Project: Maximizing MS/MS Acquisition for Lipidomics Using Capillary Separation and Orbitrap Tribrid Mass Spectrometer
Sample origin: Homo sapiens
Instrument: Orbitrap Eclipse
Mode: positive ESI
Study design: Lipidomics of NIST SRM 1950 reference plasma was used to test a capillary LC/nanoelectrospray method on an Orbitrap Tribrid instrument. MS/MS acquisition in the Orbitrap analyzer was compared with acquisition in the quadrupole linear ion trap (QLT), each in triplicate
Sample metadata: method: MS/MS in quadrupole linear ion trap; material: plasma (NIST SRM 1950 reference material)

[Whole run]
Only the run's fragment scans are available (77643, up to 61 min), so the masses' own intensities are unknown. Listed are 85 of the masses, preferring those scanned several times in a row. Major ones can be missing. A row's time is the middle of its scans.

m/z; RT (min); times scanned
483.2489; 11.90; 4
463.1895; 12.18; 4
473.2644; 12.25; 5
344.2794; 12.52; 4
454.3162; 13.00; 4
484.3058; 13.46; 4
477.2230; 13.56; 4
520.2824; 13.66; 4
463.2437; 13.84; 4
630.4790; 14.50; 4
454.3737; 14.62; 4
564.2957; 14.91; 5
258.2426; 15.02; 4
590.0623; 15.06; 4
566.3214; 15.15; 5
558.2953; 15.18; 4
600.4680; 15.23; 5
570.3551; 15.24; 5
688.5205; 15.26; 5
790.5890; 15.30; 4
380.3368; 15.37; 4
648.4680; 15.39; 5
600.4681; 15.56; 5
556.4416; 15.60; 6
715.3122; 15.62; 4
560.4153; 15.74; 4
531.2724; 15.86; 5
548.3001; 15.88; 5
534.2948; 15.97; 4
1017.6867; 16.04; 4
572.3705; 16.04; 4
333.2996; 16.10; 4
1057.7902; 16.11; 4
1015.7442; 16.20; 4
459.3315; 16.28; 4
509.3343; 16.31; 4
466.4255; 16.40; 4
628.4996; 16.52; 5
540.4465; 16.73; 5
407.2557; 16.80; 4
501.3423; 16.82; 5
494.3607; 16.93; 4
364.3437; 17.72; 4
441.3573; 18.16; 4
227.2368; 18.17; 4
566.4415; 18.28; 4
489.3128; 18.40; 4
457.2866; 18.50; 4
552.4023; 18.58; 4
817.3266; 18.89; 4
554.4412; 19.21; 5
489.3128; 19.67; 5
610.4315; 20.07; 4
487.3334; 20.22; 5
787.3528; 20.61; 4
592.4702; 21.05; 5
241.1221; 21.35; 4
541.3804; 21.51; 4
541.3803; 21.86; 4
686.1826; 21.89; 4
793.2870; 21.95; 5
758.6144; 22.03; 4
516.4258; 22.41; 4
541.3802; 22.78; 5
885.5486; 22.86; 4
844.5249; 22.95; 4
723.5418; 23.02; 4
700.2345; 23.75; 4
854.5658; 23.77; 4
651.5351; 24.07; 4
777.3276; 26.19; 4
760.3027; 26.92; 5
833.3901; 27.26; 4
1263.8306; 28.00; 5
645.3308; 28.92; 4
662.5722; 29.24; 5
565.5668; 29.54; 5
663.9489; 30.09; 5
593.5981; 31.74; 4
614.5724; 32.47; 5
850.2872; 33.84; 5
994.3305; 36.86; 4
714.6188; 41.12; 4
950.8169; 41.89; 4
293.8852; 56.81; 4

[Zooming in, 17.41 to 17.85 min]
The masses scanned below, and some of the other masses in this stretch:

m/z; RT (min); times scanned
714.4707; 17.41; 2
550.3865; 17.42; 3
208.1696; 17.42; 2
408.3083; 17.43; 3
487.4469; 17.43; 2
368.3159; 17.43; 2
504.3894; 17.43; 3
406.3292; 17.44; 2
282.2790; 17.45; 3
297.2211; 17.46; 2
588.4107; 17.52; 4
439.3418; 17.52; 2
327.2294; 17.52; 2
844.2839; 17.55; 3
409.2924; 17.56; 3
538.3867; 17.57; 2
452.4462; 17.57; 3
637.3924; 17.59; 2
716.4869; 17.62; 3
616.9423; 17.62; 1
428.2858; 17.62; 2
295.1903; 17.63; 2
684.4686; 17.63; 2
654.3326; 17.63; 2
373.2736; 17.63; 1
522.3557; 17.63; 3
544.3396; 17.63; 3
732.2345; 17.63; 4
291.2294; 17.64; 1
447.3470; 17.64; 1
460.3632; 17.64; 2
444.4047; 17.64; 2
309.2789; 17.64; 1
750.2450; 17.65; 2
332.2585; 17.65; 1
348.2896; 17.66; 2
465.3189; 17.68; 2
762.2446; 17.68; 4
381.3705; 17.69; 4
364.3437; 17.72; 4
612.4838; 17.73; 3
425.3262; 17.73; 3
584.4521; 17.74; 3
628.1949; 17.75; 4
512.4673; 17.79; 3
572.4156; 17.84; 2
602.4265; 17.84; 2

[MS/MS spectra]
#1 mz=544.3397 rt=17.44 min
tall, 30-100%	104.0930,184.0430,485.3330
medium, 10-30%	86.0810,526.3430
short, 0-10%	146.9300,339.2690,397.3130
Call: Ion formula C28H51NO7P+; adduct and structure open. A better scan would help confirm this.

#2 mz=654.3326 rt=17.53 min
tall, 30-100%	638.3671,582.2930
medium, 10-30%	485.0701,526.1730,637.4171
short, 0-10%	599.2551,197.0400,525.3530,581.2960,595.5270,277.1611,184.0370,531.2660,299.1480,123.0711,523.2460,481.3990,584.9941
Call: Best ion formula, uncertain: C33H54NO8P2+. A better scan would help confirm this. Much of the strong signal is not assigned to this ion.

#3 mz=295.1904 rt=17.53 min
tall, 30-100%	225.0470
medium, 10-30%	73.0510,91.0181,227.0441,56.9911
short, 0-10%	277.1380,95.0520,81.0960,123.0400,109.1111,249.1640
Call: Best ion formula, uncertain: C17H27O4+. Much of the strong signal is not assigned to this ion.

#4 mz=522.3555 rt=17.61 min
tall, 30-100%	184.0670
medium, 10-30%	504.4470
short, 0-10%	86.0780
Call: Ion formula C26H53NO7P+; adduct and structure open. Much of the strong signal is not assigned to this ion.

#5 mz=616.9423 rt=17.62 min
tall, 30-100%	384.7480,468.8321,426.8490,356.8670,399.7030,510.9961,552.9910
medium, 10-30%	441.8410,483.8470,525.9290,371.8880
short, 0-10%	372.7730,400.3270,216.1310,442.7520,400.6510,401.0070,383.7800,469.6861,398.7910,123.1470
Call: Reads as inorganic or metal-containing ion.

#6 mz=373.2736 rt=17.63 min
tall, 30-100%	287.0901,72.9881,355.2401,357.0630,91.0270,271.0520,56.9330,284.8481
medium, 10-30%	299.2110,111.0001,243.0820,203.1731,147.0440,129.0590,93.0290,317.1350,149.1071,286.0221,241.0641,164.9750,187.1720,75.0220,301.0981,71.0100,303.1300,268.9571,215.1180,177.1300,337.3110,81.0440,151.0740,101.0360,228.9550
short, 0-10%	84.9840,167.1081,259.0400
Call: Best ion formula, uncertain: C24H37O3+. Much of the strong signal is not assigned to this ion.

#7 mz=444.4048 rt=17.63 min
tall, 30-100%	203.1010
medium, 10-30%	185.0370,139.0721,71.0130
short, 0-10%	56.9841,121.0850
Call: Best ion formula, uncertain: C26H54NO4+. A better scan would help confirm this. Much of the strong signal is not assigned to this ion.

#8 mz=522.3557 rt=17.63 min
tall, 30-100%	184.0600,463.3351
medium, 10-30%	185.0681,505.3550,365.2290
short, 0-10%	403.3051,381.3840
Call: Best ion formula, uncertain: C26H53NO7P+.
Peak assignments:
184.0600 = C8H10NO4+
185.0681 = C8H11NO4+•

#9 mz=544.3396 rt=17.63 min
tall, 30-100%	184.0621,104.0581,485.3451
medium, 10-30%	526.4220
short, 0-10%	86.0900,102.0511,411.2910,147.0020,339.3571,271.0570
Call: Best ion formula, uncertain: C26H52NNaO7P+. This ion alone may not settle the call.

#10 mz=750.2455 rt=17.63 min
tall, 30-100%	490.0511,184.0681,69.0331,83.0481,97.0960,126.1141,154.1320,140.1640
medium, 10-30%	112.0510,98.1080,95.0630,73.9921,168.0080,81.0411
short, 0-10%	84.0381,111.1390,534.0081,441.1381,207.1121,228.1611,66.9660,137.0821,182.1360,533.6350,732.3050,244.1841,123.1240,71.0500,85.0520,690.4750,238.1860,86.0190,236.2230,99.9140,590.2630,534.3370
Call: No confident formula. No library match.

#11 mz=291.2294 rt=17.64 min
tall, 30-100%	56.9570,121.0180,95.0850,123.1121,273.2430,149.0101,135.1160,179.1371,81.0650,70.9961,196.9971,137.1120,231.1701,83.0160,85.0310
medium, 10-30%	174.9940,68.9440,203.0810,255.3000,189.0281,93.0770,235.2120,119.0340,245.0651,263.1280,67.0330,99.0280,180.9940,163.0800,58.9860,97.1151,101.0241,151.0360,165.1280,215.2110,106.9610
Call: No confident formula. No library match.

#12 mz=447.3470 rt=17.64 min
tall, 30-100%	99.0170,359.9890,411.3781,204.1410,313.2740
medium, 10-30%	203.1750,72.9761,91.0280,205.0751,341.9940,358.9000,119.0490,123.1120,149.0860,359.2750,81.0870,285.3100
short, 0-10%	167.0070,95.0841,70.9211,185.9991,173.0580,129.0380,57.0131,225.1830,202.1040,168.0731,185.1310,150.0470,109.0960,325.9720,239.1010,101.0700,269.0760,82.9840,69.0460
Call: Best ion formula, uncertain: C28H47O4+. Much of the strong signal is not assigned to this ion.

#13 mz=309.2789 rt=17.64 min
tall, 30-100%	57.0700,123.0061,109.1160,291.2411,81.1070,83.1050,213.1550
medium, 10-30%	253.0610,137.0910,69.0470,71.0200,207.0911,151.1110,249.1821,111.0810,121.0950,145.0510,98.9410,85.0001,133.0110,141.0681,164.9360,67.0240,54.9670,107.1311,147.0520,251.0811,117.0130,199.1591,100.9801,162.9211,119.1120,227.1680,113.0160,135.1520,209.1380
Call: Ion formula C20H37O2+; adduct and structure open.

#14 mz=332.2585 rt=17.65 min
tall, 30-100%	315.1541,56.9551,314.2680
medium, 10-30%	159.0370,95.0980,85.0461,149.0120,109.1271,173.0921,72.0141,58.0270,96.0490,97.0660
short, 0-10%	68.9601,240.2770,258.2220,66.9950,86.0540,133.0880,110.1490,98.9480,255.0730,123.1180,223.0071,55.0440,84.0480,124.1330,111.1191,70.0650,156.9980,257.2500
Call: Best ion formula, uncertain: C21H34NO2+. Much of the strong signal is not assigned to this ion.

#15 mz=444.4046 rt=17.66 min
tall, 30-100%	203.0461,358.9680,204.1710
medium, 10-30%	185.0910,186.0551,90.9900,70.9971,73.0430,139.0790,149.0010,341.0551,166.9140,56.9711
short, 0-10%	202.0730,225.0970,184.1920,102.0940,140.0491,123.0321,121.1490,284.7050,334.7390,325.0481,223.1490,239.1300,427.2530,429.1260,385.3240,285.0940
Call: Best ion formula, uncertain: C26H54NO4+. Much of the strong signal is not assigned to this ion.

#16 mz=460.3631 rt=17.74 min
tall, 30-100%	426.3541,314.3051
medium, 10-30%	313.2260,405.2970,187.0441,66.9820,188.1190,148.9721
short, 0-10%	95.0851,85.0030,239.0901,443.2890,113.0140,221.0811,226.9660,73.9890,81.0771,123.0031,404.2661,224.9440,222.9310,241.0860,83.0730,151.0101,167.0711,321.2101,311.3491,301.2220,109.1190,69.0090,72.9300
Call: Neutral losses: C6H10O4 to 314.3051. No confident formula. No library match.

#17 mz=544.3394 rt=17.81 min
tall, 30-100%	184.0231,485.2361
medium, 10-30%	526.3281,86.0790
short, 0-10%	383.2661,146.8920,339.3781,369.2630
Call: Best ion formula, uncertain: C26H52NNaO7P+. This ion alone may not settle the call.

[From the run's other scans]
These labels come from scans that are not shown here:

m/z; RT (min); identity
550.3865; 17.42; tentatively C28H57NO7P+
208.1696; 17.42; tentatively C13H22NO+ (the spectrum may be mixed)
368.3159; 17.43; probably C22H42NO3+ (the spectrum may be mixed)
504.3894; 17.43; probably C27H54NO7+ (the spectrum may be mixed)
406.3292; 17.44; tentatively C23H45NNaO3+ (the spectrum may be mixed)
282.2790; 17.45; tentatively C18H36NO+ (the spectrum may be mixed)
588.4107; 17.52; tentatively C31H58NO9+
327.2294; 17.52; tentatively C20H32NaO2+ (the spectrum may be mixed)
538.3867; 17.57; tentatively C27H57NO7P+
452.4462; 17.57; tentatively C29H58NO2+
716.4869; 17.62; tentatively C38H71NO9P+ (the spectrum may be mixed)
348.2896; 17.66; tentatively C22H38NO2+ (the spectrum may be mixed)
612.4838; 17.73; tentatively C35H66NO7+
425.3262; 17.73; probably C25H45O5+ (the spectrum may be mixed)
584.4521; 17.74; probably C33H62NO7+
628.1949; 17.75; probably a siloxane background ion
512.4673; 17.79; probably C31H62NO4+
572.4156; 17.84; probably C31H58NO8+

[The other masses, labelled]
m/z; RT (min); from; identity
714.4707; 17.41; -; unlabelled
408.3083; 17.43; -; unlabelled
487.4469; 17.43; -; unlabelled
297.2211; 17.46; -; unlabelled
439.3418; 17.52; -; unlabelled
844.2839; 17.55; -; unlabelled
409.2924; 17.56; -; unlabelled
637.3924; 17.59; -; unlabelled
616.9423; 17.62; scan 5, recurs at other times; probably an inorganic or metal-containing ion (perhaps background, or a peak's tail)
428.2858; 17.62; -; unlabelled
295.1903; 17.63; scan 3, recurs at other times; tentatively C17H27O4+ (the spectrum may be mixed) (perhaps background, or a peak's tail)
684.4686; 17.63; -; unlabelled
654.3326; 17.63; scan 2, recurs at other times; tentatively C33H54NO8P2+ (the spectrum may be mixed) (perhaps background, or a peak's tail)
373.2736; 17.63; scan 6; tentatively C24H37O3+ (the spectrum may be mixed)
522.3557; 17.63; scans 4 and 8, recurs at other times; probably C26H53NO7P+ (the spectrum may be mixed) (perhaps background, or a peak's tail)
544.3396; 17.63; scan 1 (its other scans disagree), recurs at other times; probably C28H51NO7P+ (perhaps background, or a peak's tail)
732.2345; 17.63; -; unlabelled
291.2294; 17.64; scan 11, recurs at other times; unlabelled (perhaps background, or a peak's tail)
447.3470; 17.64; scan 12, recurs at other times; tentatively C28H47O4+ (the spectrum may be mixed) (perhaps background, or a peak's tail)
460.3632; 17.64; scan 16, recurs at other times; unlabelled (perhaps background, or a peak's tail)
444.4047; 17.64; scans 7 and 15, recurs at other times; tentatively C26H54NO4+ (the spectrum may be mixed) (perhaps background, or a peak's tail)
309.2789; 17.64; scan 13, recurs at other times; probably C20H37O2+ (perhaps background, or a peak's tail)
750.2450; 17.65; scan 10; unlabelled
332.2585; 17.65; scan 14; tentatively C21H34NO2+ (the spectrum may be mixed)
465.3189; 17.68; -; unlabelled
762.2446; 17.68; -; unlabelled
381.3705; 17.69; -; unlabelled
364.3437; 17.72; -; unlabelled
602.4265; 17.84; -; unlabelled